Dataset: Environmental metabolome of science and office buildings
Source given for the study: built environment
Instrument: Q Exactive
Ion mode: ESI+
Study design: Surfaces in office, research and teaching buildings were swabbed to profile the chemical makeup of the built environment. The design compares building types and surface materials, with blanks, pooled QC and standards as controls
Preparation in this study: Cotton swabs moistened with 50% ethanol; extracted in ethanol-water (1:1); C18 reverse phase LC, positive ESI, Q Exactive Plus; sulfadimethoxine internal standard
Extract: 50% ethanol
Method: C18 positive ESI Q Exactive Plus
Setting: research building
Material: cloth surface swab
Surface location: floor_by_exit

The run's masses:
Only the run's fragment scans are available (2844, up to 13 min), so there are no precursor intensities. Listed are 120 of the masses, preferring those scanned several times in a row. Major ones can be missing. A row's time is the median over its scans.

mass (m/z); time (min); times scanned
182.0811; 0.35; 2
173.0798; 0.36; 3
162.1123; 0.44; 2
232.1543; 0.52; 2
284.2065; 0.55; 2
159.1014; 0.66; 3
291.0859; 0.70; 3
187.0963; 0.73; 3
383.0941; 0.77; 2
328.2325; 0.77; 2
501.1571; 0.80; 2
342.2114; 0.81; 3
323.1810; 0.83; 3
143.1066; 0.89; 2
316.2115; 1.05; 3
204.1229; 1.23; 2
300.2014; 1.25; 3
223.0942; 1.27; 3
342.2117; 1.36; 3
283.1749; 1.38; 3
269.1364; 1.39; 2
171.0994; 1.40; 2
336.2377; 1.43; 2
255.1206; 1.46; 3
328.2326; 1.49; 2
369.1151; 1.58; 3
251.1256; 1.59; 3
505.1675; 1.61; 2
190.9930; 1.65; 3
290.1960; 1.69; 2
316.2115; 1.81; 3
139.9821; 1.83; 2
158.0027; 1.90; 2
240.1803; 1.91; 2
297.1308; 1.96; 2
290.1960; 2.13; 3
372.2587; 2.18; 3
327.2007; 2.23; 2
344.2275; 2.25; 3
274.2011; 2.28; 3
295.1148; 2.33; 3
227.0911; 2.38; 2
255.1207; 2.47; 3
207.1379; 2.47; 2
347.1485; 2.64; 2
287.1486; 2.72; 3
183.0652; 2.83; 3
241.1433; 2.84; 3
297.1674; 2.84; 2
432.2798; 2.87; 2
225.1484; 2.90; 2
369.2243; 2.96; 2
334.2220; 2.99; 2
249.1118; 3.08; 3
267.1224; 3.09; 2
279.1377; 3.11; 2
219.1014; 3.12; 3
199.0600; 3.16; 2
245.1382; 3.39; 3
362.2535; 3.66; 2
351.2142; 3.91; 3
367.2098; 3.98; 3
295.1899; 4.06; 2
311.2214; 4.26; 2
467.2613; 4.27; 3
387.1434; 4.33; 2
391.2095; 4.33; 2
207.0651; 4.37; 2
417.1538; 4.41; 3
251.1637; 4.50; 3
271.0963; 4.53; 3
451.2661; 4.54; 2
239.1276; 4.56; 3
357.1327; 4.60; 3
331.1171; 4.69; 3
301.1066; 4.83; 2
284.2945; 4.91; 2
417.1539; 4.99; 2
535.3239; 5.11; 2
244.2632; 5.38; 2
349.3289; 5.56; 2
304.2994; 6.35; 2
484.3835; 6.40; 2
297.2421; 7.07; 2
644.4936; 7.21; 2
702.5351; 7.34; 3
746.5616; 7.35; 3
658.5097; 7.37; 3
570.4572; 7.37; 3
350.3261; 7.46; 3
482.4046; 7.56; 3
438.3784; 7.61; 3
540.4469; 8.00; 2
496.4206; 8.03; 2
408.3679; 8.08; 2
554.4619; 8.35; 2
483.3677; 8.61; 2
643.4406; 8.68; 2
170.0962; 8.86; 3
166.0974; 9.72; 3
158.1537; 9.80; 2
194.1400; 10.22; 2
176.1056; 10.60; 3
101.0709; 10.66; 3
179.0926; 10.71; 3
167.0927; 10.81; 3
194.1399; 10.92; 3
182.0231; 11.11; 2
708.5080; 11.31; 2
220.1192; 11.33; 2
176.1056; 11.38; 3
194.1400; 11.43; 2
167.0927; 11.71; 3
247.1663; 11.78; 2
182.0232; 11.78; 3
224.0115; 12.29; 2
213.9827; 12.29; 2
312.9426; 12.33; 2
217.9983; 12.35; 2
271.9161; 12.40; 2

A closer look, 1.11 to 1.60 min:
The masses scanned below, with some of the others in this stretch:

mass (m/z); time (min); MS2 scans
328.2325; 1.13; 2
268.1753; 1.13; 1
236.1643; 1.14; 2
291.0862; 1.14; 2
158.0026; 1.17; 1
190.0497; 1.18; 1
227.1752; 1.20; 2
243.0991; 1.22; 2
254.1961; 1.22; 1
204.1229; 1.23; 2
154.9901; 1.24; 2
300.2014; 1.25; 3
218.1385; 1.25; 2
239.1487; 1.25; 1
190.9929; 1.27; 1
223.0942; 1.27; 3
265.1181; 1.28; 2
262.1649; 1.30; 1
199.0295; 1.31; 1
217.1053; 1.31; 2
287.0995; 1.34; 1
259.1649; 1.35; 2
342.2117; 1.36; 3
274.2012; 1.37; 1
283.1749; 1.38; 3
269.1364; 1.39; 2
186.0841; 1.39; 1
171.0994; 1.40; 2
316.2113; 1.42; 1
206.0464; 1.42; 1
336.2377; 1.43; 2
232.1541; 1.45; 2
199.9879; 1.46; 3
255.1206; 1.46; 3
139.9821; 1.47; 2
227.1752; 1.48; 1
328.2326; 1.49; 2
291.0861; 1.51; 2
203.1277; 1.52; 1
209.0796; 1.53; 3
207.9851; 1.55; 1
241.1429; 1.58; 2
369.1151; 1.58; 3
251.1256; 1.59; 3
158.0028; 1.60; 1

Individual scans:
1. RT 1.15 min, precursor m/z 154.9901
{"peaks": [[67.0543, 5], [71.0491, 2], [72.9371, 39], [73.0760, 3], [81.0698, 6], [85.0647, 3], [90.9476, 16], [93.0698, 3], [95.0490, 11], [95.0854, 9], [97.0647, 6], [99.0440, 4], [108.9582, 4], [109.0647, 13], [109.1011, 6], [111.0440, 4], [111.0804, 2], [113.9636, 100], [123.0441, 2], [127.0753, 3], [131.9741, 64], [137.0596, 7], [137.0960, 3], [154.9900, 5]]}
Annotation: Reads as inorganic or metal-containing ion.

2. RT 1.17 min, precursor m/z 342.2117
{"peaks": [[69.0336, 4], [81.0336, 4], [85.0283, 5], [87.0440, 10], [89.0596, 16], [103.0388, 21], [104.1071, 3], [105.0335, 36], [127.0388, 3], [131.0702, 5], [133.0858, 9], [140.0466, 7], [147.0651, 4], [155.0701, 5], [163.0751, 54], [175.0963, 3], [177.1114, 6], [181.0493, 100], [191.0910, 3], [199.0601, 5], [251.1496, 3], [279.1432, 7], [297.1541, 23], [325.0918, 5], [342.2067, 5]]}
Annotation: Likely formula C14H28O8 ([M+NH4]+, ion C14H32NO8+).
Annotated peaks:
81.0336 C5H5O+
85.0283 C4H5O2+
87.0440 C4H7O2+
89.0596 C4H9O2+
103.0388 C4H7O3+
105.0335 C7H5O+
131.0702 C6H11O3+
133.0858 C6H13O3+
155.0701 C8H11O3+
163.0751 C10H11O2+
177.1114 C8H17O4+
181.0493 C9H9O4+
279.1432 C12H23O7+
297.1541 C12H25O8+
Ranked candidates for C14H28O8 [M+NH4]+:
CCOC(=O)COCCOCCOCCOCCOCCO (0.12)
not listed (0.88)

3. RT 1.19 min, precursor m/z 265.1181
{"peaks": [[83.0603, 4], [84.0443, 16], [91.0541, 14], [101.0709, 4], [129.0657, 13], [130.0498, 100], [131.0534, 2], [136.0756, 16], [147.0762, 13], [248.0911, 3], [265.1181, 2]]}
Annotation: Putatively Phenylacetylglutamine (C13H16N2O4, [M+H]+): NC(=O)CCC(NC(=O)Cc1ccccc1)C(=O)O. Compound class: Organic acids and derivatives > Carboxylic acids and derivatives.
Annotated peaks:
83.0603 C4H7N2+
84.0443 C4H6NO+
91.0541 C7H7+ benzyl/tropylium
101.0709 C4H9N2O+
129.0657 C5H9N2O2+
130.0498 C5H8NO3+
136.0756 C8H10NO+
147.0762 C5H11N2O3+
248.0911 C13H14NO4+
265.1181 precursor

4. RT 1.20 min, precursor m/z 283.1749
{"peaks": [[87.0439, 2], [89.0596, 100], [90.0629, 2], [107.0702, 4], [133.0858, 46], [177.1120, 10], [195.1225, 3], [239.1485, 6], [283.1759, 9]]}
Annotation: C12H26O7, seen as [M+H]+. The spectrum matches Hexaethylene glycol, OCCOCCOCCOCCOCCOCCO (MSI level 2). Regioisomers cannot be ruled out by MS2. Class: Organic oxygen compounds / Organooxygen compounds.
Annotated peaks:
87.0439 C4H7O2+
89.0596 C4H9O2+
133.0858 C6H13O3+
177.1120 C8H17O4+
195.1225 C8H19O5+
239.1485 C10H23O6+
283.1759 precursor

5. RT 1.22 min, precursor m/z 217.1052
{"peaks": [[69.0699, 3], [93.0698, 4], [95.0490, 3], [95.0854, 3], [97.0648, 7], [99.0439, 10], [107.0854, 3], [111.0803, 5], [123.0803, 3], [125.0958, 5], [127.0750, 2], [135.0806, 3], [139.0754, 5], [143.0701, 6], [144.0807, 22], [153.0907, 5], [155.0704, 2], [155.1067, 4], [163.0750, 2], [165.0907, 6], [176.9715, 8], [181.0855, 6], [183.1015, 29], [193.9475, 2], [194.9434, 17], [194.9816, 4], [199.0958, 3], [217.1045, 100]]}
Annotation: Mass differences fit H2O to 199.0958. Small ions: 155.1067 C9H15O2+, 155.0704 C8H11O3+, 143.0701 C7H11O3+, 139.0754 C8H11O2+, 127.0750 C7H11O2+, 125.0958 C8H13O+, 123.0803 C8H11O+, 111.0803 C7H11O+, 107.0854 C8H11+, 99.0439 C5H7O2+, 97.0648 C6H9O+, 95.0854 C7H11+, 95.0490 C6H7O+, 93.0698 C7H9+, 69.0699 C5H9+.

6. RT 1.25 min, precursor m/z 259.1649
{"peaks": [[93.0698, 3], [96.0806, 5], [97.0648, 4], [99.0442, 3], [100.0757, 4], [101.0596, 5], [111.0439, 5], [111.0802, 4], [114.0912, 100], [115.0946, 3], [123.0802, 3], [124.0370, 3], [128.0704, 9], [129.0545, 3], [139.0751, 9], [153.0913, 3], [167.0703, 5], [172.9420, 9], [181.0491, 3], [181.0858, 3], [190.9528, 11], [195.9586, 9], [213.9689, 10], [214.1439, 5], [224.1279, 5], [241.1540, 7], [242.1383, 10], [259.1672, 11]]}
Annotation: Likely formula C12H22N2O4 ([M+H]+, ion C12H23N2O4+). Likely class: Fatty Acyls.
Annotated peaks:
96.0806 C6H10N+
101.0596 C5H9O2+
111.0439 C6H7O2+
111.0802 C7H11O+
114.0912 C6H12NO+
128.0704 C6H10NO2+
139.0751 C8H11O2+
167.0703 C9H11O3+
214.1439 C11H20NO3+
224.1279 C12H18NO3+
241.1540 C12H21N2O3+
242.1383 C12H20NO4+
259.1672 precursor
Ranked candidates for C12H22N2O4 [M+H]+:
NC(=O)CCCCC(=O)NCCCCCC(=O)O (in silico) (0.11)
not listed (0.89)

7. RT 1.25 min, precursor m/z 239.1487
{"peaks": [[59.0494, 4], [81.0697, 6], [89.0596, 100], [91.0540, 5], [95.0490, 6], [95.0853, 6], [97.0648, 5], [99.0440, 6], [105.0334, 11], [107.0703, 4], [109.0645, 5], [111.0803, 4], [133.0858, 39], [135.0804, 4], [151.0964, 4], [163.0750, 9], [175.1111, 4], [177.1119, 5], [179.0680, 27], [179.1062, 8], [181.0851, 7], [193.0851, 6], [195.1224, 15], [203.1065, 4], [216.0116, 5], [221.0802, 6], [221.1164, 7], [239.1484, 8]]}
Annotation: [M+H]+ of C10H22O6; a weak lead is pentaethylene glycol, OCCOCCOCCOCCOCCO or something close to it.
Annotated peaks:
81.0697 C6H9+
89.0596 C4H9O2+
91.0540 C7H7+
95.0490 C6H7O+
95.0853 C7H11+
97.0648 C6H9O+
99.0440 C5H7O2+
105.0334 C7H5O+
107.0703 C4H11O3+
109.0645 C7H9O+
111.0803 C7H11O+
133.0858 C6H13O3+
135.0804 C9H11O+
151.0964 C6H15O4+
177.1119 C8H17O4+
195.1224 C8H19O5+
239.1484 precursor
Ranked candidates for C10H22O6 [M+H]+:
pentaethylene glycol, OCCOCCOCCOCCOCCO (0.43)
not listed (0.57)

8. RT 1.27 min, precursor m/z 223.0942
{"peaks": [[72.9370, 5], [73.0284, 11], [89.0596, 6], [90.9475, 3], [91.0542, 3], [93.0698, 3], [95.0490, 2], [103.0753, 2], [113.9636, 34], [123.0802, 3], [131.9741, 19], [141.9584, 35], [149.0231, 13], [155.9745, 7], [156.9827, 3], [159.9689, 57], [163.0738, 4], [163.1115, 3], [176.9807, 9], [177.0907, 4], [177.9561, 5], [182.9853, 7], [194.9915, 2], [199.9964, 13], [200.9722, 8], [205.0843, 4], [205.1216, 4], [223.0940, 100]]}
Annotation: Ion formula probably C10H16NaO4+. The call may need more than this one scan. Some main peaks are unassigned, so the spectrum may be mixed.

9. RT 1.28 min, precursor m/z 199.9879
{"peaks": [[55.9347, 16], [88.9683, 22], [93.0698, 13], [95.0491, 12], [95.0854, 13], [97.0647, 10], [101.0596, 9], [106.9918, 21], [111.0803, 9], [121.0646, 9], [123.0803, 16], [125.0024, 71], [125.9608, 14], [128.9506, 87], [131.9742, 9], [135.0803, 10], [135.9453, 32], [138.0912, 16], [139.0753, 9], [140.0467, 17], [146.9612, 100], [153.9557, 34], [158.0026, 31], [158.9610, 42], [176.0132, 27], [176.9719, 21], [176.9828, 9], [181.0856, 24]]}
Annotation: Likely iron adduct ion: FeC5H8N2O3+.

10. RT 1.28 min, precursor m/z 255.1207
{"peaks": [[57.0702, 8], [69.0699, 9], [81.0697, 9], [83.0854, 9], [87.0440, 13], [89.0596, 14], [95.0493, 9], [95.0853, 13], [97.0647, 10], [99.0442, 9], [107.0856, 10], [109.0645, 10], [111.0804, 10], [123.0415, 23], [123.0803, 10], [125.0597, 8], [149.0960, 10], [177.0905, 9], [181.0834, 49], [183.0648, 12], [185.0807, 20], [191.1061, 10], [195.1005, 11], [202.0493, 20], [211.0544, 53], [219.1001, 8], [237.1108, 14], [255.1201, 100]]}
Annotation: Ion formula probably C11H20NaO5+. This scan alone may not settle the call.
Annotated peaks:
57.0702 C4H9+
69.0699 C5H9+
81.0697 C6H9+
83.0854 C6H11+
87.0440 C4H7O2+
89.0596 C4H9O2+
95.0493 C6H7O+
95.0853 C7H11+
97.0647 C6H9O+
99.0442 C5H7O2+
107.0856 C8H11+
109.0645 C7H9O+
111.0804 C7H11O+
123.0415 C5H8NaO2+
123.0803 C8H11O+
125.0597 C7H9O2+
149.0960 C10H13O+
177.0905 C11H13O2+
181.0834 C8H14NaO3+
185.0807 C9H13O4+
195.1005 C11H15O3+
255.1201 precursor

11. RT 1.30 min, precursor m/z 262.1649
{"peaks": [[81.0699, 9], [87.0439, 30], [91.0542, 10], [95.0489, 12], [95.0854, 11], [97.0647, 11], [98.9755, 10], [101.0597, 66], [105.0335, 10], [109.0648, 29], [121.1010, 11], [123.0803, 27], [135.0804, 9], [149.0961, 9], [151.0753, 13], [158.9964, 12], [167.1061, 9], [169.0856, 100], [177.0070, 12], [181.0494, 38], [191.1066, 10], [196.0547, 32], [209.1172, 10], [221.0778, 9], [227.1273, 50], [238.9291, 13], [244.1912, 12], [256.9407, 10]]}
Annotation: Ion formula probably C12H24NO5+.
Annotated peaks:
81.0699 C6H9+
87.0439 C4H7O2+
91.0542 C7H7+
95.0489 C6H7O+
95.0854 C7H11+
97.0647 C6H9O+
101.0597 C5H9O2+
105.0335 C7H5O+
109.0648 C7H9O+
121.1010 C9H13+
123.0803 C8H11O+
135.0804 C9H11O+
149.0961 C10H13O+
151.0753 C9H11O2+
167.1061 C10H15O2+
169.0856 C9H13O3+
191.1066 C12H15O2+
209.1172 C12H17O3+
227.1273 C12H19O4+

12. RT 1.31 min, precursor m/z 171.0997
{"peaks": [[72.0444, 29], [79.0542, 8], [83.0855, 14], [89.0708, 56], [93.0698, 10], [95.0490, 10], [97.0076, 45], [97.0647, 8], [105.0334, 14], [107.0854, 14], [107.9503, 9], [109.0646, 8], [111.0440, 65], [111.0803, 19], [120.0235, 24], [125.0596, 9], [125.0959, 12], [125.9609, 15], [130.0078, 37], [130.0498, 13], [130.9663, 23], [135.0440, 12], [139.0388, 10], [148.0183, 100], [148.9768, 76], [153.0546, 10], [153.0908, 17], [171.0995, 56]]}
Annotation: Ion formula probably C12H12N+. The selected precursor is its M+1 isotope peak.

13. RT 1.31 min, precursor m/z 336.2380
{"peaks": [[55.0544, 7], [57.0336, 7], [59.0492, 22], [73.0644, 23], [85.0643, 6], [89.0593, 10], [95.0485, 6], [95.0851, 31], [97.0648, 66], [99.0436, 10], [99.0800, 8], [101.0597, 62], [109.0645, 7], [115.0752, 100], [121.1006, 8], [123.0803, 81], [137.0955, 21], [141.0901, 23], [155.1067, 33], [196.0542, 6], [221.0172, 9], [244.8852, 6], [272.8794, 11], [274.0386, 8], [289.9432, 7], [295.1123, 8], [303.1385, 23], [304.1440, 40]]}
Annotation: Likely formula C16H30O6 ([M+NH4]+, ion C16H34NO6+).
Annotated peaks:
55.0544 C4H7+
57.0336 C3H5O+
59.0492 C3H7O+
73.0644 C4H9O+
85.0643 C5H9O+
89.0593 C4H9O2+
95.0485 C6H7O+
95.0851 C7H11+
97.0648 C6H9O+
99.0436 C5H7O2+
99.0800 C6H11O+
101.0597 C5H9O2+
109.0645 C7H9O+
115.0752 C6H11O2+
121.1006 C9H13+
123.0803 C8H11O+
137.0955 C9H13O+
141.0901 C8H13O2+
155.1067 C9H15O2+

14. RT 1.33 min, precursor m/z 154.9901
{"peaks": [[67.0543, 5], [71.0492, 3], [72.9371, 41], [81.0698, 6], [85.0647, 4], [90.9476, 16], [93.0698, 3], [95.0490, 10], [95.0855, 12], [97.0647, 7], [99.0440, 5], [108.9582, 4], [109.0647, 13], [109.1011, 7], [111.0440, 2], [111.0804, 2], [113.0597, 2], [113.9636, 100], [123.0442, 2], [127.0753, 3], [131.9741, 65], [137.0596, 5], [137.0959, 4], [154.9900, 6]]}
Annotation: Reads as inorganic or metal-containing ion.

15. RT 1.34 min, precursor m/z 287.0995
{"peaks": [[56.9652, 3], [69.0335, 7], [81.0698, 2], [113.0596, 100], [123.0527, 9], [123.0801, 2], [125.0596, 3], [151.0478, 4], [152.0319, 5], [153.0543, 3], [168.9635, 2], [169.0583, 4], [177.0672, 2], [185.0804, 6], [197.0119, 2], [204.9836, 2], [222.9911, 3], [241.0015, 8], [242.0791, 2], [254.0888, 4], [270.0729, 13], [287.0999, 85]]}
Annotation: Appears at about the same time as scan 3, and together they fit one molecule, C13H16N2O4, as [M+H]+ there and [M+Na]+ here. Likely Phenylacetylglutamine, NC(=O)CCC(NC(=O)Cc1ccccc1)C(=O)O (C13H16N2O4, [M+Na]+). Likely class: Carboxylic acids and derivatives.
Annotated peaks:
69.0335 C4H5O+
113.0596 C6H9O2+
123.0527 C4H8N2NaO+
152.0319 C5H7NNaO3+
169.0583 C5H10N2NaO3+
185.0804 C9H13O4+
270.0729 C13H13NNaO4+
287.0999 precursor
Ranked candidates for C13H16N2O4 [M+Na]+:
Phenylacetylglutamine, NC(=O)CCC(NC(=O)Cc1ccccc1)C(=O)O (0.80)
not listed (0.20)

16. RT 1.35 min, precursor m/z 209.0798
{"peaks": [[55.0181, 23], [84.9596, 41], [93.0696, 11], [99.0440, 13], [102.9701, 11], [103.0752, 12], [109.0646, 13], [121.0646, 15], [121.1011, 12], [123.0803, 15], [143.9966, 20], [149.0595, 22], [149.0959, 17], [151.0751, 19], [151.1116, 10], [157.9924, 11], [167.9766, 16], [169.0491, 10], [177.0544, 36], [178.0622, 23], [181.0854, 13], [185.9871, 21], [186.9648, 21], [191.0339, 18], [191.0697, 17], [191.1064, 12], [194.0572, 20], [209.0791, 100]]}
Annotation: Mass differences fit H2O to 191.0697, CH4O to 177.0544, C2H4O2 to 149.0595, C3H2O3 to 123.0803. Small ions: 151.0751 C9H11O2+, 149.0959 C10H13O+, 123.0803 C8H11O+, 121.1011 C9H13+, 121.0646 C8H9O+, 109.0646 C7H9O+, 103.0752 C5H11O2+, 99.0440 C5H7O2+, 93.0696 C7H9+, 55.0181 C3H3O+.

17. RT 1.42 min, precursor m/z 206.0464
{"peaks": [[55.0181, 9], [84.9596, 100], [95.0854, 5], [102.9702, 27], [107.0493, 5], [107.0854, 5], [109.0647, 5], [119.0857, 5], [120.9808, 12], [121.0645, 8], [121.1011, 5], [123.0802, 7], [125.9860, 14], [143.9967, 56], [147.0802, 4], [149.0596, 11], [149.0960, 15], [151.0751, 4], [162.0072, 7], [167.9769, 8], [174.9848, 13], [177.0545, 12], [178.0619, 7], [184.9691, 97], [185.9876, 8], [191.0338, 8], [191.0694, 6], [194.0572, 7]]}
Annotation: Likely calcium adduct ion: CaC7H13NO2Na+.

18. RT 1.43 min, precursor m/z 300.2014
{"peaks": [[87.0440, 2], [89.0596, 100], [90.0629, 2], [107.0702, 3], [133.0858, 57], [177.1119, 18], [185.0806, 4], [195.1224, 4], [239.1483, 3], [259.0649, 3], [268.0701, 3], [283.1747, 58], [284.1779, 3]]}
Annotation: Best structure, with high confidence: Hexaethylene glycol, OCCOCCOCCOCCOCCOCCO (C12H26O7, [M+NH4]+). Likely class: Organooxygen compounds.
Annotated peaks:
89.0596 C4H9O2+
133.0858 C6H13O3+
283.1747 C12H27O7+
Ranked candidates for C12H26O7 [M+NH4]+:
Hexaethylene glycol, OCCOCCOCCOCCOCCOCCO (0.94)
not listed (0.06)

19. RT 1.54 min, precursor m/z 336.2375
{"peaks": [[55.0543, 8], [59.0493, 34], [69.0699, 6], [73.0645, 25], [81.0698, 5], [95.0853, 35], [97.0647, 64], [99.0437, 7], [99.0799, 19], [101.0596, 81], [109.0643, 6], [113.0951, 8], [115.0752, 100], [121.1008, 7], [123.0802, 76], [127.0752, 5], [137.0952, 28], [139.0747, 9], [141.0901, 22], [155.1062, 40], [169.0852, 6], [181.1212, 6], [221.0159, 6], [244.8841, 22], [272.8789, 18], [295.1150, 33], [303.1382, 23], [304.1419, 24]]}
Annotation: Likely formula C16H30O6 ([M+NH4]+, ion C16H34NO6+).
Annotated peaks:
55.0543 C4H7+
59.0493 C3H7O+
69.0699 C5H9+
73.0645 C4H9O+
81.0698 C6H9+
95.0853 C7H11+
97.0647 C6H9O+
99.0437 C5H7O2+
99.0799 C6H11O+
101.0596 C5H9O2+
109.0643 C7H9O+
113.0951 C7H13O+
115.0752 C6H11O2+
121.1008 C9H13+
123.0802 C8H11O+
127.0752 C7H11O2+
137.0952 C9H13O+
139.0747 C8H11O2+
141.0901 C8H13O2+
155.1062 C9H15O2+
169.0852 C9H13O3+
181.1212 C11H17O2+

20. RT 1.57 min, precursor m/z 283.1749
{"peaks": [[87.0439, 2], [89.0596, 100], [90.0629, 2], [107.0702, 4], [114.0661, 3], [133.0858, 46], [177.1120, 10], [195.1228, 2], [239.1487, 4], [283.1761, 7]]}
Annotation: Neutral formula C12H26O7 ([M+H]+); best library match Hexaethylene glycol, SMILES OCCOCCOCCOCCOCCOCCO. Belongs to Organic oxygen compounds > Organooxygen compounds.
Annotated peaks:
87.0439 C4H7O2+
89.0596 C4H9O2+
133.0858 C6H13O3+
177.1120 C8H17O4+
195.1228 C8H19O5+
239.1487 C10H23O6+
283.1761 precursor

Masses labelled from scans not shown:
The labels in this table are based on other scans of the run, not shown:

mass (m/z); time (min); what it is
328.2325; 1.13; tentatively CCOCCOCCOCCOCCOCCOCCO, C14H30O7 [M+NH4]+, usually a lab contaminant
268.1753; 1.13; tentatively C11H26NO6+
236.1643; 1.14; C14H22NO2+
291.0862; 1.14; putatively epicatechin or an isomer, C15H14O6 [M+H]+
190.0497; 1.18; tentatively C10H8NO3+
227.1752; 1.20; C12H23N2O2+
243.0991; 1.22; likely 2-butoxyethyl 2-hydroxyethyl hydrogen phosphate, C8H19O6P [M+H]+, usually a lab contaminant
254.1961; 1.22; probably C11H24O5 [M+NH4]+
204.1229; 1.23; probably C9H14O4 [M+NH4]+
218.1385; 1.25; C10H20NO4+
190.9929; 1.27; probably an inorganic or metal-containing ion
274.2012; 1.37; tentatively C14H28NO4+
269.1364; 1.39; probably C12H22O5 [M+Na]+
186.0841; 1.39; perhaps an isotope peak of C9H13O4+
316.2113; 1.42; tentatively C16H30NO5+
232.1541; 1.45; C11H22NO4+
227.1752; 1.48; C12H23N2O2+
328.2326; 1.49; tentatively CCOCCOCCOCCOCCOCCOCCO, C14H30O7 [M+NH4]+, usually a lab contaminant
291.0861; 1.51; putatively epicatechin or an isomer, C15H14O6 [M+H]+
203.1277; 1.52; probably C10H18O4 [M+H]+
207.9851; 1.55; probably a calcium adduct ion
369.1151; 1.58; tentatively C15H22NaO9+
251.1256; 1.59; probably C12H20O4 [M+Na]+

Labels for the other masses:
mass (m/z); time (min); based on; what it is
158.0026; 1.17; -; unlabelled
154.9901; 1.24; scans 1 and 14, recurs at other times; probably an inorganic or metal-containing ion (perhaps background, or a peak's tail)
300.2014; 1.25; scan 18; Hexaethylene glycol, C12H26O7 [M+NH4]+, usually a lab contaminant
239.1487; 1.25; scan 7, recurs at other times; tentatively pentaethylene glycol or an isomer, C10H22O6 [M+H]+, usually a lab contaminant (perhaps background, or a peak's tail)
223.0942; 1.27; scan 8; tentatively C10H16NaO4+ (the spectrum may be mixed)
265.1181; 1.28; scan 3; putatively Phenylacetylglutamine, C13H16N2O4 [M+H]+
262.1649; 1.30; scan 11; tentatively C12H24NO5+
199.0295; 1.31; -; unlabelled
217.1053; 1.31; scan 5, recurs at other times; unlabelled (perhaps background, or a peak's tail)
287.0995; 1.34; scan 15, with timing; probably [M+Na]+ of the molecule that gives 265.1181 (putatively Phenylacetylglutamine)
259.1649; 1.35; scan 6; probably C12H22N2O4 [M+H]+
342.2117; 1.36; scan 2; probably C14H28O8 [M+NH4]+
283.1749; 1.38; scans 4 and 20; putatively Hexaethylene glycol, C12H26O7 [M+H]+, usually a lab contaminant
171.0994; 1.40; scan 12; perhaps an isotope peak of C12H12N+
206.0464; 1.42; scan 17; probably a calcium adduct ion
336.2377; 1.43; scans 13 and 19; probably C16H30O6 [M+NH4]+
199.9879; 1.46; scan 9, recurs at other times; probably an iron adduct ion (perhaps background, or a peak's tail)
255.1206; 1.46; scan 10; tentatively C11H20NaO5+
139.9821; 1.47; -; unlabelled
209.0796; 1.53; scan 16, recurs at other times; unlabelled (perhaps background, or a peak's tail)
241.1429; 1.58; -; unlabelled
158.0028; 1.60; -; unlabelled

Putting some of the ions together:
- At 1.28 min, 2 masses probably come from one molecule, putatively Phenylacetylglutamine (C13H16N2O4): 265.1181 [M+H]+ and 287.0995 [M+Na]+.